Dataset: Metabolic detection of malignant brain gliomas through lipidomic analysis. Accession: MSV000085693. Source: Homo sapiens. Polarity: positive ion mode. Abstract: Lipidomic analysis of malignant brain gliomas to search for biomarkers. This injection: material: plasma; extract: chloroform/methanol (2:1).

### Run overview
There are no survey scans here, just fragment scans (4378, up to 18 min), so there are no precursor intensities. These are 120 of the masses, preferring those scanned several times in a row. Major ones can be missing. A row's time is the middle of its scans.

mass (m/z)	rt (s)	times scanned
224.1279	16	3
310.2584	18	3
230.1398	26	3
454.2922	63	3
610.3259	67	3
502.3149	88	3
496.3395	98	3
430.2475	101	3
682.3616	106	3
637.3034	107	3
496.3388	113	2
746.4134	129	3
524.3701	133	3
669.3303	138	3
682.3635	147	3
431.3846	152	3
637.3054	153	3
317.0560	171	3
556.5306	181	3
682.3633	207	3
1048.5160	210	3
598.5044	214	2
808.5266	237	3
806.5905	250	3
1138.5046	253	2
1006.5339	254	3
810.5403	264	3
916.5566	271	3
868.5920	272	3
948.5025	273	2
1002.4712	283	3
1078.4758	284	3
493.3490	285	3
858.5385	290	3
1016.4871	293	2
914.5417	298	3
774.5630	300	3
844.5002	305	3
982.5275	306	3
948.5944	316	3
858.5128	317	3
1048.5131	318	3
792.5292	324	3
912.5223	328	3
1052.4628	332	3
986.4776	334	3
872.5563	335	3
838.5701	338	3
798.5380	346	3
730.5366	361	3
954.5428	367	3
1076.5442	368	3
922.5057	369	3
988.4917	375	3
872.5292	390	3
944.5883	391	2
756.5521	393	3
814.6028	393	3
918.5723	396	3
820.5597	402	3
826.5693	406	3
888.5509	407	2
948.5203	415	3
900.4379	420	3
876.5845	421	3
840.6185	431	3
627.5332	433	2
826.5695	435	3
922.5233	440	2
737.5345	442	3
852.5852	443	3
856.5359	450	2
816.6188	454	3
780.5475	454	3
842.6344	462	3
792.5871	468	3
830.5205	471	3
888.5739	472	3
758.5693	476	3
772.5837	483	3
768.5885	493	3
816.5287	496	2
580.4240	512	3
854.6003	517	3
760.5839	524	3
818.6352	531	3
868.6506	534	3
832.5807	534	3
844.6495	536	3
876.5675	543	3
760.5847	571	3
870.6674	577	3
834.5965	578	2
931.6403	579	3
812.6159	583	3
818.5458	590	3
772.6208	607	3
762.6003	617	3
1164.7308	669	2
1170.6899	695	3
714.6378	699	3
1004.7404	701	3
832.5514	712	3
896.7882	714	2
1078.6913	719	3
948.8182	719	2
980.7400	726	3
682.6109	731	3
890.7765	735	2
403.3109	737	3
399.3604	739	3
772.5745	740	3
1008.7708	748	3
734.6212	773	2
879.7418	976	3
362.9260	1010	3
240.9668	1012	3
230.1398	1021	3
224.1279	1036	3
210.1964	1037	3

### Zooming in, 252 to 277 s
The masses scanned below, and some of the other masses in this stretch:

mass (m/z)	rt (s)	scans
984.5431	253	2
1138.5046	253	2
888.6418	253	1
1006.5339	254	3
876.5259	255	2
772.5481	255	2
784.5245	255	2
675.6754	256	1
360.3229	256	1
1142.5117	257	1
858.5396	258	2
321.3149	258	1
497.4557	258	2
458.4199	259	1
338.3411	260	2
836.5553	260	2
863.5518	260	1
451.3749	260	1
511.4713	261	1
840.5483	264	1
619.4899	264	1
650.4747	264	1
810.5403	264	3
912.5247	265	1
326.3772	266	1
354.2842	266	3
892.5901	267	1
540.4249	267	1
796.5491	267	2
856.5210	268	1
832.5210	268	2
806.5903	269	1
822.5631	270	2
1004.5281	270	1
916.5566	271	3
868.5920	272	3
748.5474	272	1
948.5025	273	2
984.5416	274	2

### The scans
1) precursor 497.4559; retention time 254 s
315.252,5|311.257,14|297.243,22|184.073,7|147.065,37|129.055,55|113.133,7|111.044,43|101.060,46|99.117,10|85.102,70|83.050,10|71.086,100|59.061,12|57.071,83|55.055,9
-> Composition C31H61O4+; not identified further. (p = 0.99). Likely class: Fatty Acyls.
Peaks: m/z 55.055 C4H7+ | m/z 57.071 C4H9+ | m/z 71.086 C5H11+ | m/z 83.050 C5H7O+ | m/z 85.102 C6H13+ | m/z 99.117 C7H15+ | m/z 101.060 C5H9O2+ | m/z 111.044 C6H7O2+ | m/z 113.133 C8H17+ | m/z 129.055 C6H9O3+ | m/z 147.065 C6H11O4+ | m/z 297.243 C18H33O3+ | m/z 311.257 C19H35O3+ | m/z 315.252 C18H35O4+

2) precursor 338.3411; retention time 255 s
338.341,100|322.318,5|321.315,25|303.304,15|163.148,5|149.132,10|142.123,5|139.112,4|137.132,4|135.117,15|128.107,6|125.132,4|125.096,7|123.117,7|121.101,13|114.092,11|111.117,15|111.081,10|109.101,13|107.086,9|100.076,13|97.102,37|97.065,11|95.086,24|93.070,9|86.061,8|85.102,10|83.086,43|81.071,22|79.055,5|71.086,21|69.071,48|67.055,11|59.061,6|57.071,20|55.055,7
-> Composition C22H44NO+; not identified further. Possibly formed in the source. (p = 1.00).
Peaks: m/z 55.055 C4H7+ | m/z 57.071 C4H9+ | m/z 67.055 C5H7+ | m/z 69.071 C5H9+ | m/z 71.086 C5H11+ | m/z 79.055 C6H7+ | m/z 81.071 C6H9+ | m/z 83.086 C6H11+ | m/z 85.102 C6H13+ | m/z 86.061 C4H8NO+ | m/z 93.070 C7H9+ | m/z 95.086 C7H11+ | m/z 97.065 C6H9O+ | m/z 97.102 C7H13+ | m/z 100.076 C5H10NO+ | m/z 107.086 C8H11+ | m/z 109.101 C8H13+ | m/z 111.081 C7H11O+ | m/z 111.117 C8H15+ | m/z 114.092 C6H12NO+ | m/z 121.101 C9H13+ | m/z 123.117 C9H15+ | m/z 125.096 C8H13O+ | m/z 125.132 C9H17+ | m/z 128.107 C7H14NO+ | m/z 135.117 C10H15+ | m/z 137.132 C10H17+ | m/z 139.112 C9H15O+ | m/z 142.123 C8H16NO+ | m/z 149.132 C11H17+ | m/z 163.148 C12H19+ | m/z 303.304 C22H39+ (loss of H2O + NH3) | m/z 321.315 C22H41O+ (loss of NH3) | m/z 338.341 C22H44NO+ (precursor)

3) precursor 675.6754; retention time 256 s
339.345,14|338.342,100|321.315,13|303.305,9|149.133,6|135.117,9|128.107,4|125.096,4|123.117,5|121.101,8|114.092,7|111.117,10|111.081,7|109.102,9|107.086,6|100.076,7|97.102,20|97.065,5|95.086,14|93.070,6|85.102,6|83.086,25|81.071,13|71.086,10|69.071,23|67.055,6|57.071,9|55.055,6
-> Composition C44H87N2O2+; not identified further. (p = 0.99).
Peaks: m/z 55.055 C4H7+ | m/z 57.071 C4H9+ | m/z 67.055 C5H7+ | m/z 69.071 C5H9+ | m/z 71.086 C5H11+ | m/z 81.071 C6H9+ | m/z 83.086 C6H11+ | m/z 85.102 C6H13+ | m/z 93.070 C7H9+ | m/z 95.086 C7H11+ | m/z 97.065 C6H9O+ | m/z 97.102 C7H13+ | m/z 100.076 C5H10NO+ | m/z 107.086 C8H11+ | m/z 109.102 C8H13+ | m/z 111.081 C7H11O+ | m/z 111.117 C8H15+ | m/z 114.092 C6H12NO+ | m/z 121.101 C9H13+ | m/z 123.117 C9H15+ | m/z 125.096 C8H13O+ | m/z 128.107 C7H14NO+ | m/z 135.117 C10H15+ | m/z 149.133 C11H17+ | m/z 303.305 C22H39+ | m/z 321.315 C22H41O+ | m/z 338.342 C22H44NO+

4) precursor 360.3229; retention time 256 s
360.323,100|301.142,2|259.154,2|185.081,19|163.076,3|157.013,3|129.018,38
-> Composition C22H43NNaO+; not identified further. Another ion of the same compound would help confirm this.

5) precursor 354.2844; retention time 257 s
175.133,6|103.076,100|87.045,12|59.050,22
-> C17H40NO6+; most likely C17H36O6 as [M+NH4]+. No structure assigned. (p = 0.95).
Peaks: m/z 59.050 C3H7O+ | m/z 87.045 C4H7O2+ | m/z 103.076 C5H11O2+ | m/z 175.133 C9H19O3+
Chance of each structure for C17H36O6 [M+NH4]+: CCCCOCCOCCOCOCCOCCOCCCC 42% | something else 58%

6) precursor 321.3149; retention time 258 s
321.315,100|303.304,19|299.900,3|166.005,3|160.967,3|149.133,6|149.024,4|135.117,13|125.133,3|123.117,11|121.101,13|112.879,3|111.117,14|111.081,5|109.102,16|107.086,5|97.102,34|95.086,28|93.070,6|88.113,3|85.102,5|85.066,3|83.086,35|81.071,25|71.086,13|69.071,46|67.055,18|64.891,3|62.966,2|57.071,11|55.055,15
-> Composition C22H41O+; not identified further. Possibly formed in the source. (p = 1.00).
Peaks: m/z 55.055 C4H7+ | m/z 57.071 C4H9+ | m/z 67.055 C5H7+ | m/z 69.071 C5H9+ | m/z 71.086 C5H11+ | m/z 81.071 C6H9+ | m/z 83.086 C6H11+ | m/z 85.066 C5H9O+ | m/z 85.102 C6H13+ | m/z 93.070 C7H9+ | m/z 95.086 C7H11+ | m/z 97.102 C7H13+ | m/z 107.086 C8H11+ | m/z 109.102 C8H13+ | m/z 111.081 C7H11O+ | m/z 111.117 C8H15+ | m/z 121.101 C9H13+ | m/z 123.117 C9H15+ | m/z 125.133 C9H17+ | m/z 135.117 C10H15+ | m/z 149.133 C11H17+ | m/z 303.304 C22H39+ (loss of H2O) | m/z 321.315 C22H41O+ (precursor)

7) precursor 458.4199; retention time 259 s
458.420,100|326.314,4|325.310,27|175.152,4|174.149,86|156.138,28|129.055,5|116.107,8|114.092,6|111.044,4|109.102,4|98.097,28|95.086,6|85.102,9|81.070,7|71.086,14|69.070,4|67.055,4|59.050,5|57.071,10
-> Composition C27H56NO4+; not identified further. (p = 0.97). Likely class: Fatty Acyls.
Peaks: m/z 57.071 C4H9+ | m/z 59.050 C3H7O+ | m/z 67.055 C5H7+ | m/z 69.070 C5H9+ | m/z 71.086 C5H11+ | m/z 81.070 C6H9+ | m/z 85.102 C6H13+ | m/z 95.086 C7H11+ | m/z 98.097 C6H12N+ | m/z 109.102 C8H13+ | m/z 111.044 C6H7O2+ | m/z 114.092 C6H12NO+ | m/z 116.107 C6H14NO+ | m/z 129.055 C6H9O3+ | m/z 156.138 C9H18NO+ | m/z 174.149 C9H20NO2+ | m/z 325.310 C21H41O2+ | m/z 458.420 C27H56NO4+ (precursor)

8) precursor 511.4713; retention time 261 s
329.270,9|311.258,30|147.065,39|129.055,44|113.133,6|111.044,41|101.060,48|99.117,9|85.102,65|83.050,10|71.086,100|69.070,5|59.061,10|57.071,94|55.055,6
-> Composition C32H63O4+; not identified further. (p = 0.99). Likely class: Fatty Acyls.
Peaks: m/z 55.055 C4H7+ | m/z 57.071 C4H9+ | m/z 69.070 C5H9+ | m/z 71.086 C5H11+ | m/z 83.050 C5H7O+ | m/z 85.102 C6H13+ | m/z 99.117 C7H15+ | m/z 101.060 C5H9O2+ | m/z 111.044 C6H7O2+ | m/z 113.133 C8H17+ | m/z 129.055 C6H9O3+ | m/z 147.065 C6H11O4+ | m/z 311.258 C19H35O3+ | m/z 329.270 C19H37O4+

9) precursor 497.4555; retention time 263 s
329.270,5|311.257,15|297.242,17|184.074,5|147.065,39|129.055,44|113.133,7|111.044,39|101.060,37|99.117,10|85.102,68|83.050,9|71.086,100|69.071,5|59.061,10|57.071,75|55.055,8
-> Composition C31H61O4+; not identified further. (p = 0.99).
Peaks: m/z 55.055 C4H7+ | m/z 57.071 C4H9+ | m/z 69.071 C5H9+ | m/z 71.086 C5H11+ | m/z 83.050 C5H7O+ | m/z 85.102 C6H13+ | m/z 99.117 C7H15+ | m/z 101.060 C5H9O2+ | m/z 111.044 C6H7O2+ | m/z 113.133 C8H17+ | m/z 129.055 C6H9O3+ | m/z 147.065 C6H11O4+ | m/z 297.242 C18H33O3+ | m/z 311.257 C19H35O3+ | m/z 329.270 C19H37O4+

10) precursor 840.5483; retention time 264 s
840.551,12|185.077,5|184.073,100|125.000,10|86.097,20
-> Precursor ion composition C49H79NO8P+; no structure assigned.
Peaks: m/z 86.097 C5H12N+ | m/z 125.000 C2H6O4P+ | m/z 840.551 C49H79NO8P+ (precursor)

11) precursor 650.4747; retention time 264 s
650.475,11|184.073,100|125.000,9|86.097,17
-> Lipid: PC 26:0 (C34H68NO8P, [M+H]+).
Peaks: m/z 86.097 C5H12N+ | m/z 125.000 C2H6O4P+ | m/z 650.475 C34H69NO8P+ (precursor)

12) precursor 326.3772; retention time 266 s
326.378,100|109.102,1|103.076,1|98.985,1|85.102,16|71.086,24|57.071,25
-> Composition C22H48N+; not identified further. (p = 0.99).
Peaks: m/z 57.071 C4H9+ | m/z 71.086 C5H11+ | m/z 85.102 C6H13+ | m/z 326.378 C22H48N+ (precursor)

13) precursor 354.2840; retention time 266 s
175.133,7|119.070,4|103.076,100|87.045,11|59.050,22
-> C17H40NO6+; most likely C17H36O6 as [M+NH4]+. No structure assigned. (p = 0.95).
Peaks: m/z 59.050 C3H7O+ | m/z 87.045 C4H7O2+ | m/z 103.076 C5H11O2+ | m/z 119.070 C5H11O3+ | m/z 175.133 C9H19O3+
Chance of each structure for C17H36O6 [M+NH4]+: CCCCOCCOCCOCOCCOCCOCCCC 42% | something else 58%

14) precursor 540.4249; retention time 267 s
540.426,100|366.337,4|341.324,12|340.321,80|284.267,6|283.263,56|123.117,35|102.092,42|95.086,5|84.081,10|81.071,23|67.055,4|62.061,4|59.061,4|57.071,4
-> C31H58NO6+; most likely C31H57NO6 as [M+H]+. No structure assigned. (p = 0.94). Likely class: Fatty Acyls.
Peaks: m/z 57.071 C4H9+ | m/z 62.061 C2H8NO+ | m/z 67.055 C5H7+ | m/z 81.071 C6H9+ | m/z 84.081 C5H10N+ | m/z 95.086 C7H11+ | m/z 102.092 C5H12NO+ | m/z 123.117 C9H15+ | m/z 283.263 C18H35O2+ | m/z 340.321 C21H42NO2+ | m/z 366.337 C23H44NO2+ | m/z 540.426 C31H58NO6+ (precursor)
Chance of each structure for C31H57NO6 [M+H]+: CCCCCCCCCCCCCCCC(=O)OCCN1C(C)(C)CC(OC(=O)CCC(=O)O)CC1(C)C (in silico) 23% | something else 77%

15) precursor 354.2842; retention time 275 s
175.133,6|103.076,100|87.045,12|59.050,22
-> C17H40NO6+; most likely C17H36O6 as [M+NH4]+. No structure assigned. (p = 0.95).
Peaks: m/z 59.050 C3H7O+ | m/z 87.045 C4H7O2+ | m/z 103.076 C5H11O2+ | m/z 175.133 C9H19O3+
Chance of each structure for C17H36O6 [M+NH4]+: CCCCOCCOCCOCOCCOCCOCCCC 42% | something else 58%

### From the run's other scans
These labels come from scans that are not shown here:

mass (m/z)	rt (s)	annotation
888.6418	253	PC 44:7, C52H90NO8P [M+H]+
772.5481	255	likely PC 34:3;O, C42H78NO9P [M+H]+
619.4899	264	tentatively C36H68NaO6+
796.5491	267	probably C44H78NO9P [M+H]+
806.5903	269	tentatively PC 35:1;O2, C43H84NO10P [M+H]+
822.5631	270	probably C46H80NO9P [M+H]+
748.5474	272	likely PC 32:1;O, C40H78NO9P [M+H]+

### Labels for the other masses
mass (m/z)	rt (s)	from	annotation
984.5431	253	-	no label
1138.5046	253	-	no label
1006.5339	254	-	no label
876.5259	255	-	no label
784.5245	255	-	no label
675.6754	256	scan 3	C44H87N2O2+
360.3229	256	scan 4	probably C22H43NNaO+
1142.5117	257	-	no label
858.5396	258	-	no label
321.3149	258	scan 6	C22H41O+
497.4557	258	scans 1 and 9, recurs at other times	C31H61O4+ (perhaps background, or a peak's tail)
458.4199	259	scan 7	C27H56NO4+
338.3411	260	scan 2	C22H44NO+
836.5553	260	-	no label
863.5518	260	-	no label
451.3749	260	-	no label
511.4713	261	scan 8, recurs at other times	C32H63O4+ (perhaps background, or a peak's tail)
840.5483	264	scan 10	C49H79NO8P+
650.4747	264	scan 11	PC 26:0, C34H68NO8P [M+H]+
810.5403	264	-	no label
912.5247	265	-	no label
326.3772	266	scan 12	C22H48N+
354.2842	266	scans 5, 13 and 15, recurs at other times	probably C17H36O6 [M+NH4]+ (perhaps background, or a peak's tail)
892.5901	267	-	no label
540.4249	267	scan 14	probably C31H57NO6 [M+H]+
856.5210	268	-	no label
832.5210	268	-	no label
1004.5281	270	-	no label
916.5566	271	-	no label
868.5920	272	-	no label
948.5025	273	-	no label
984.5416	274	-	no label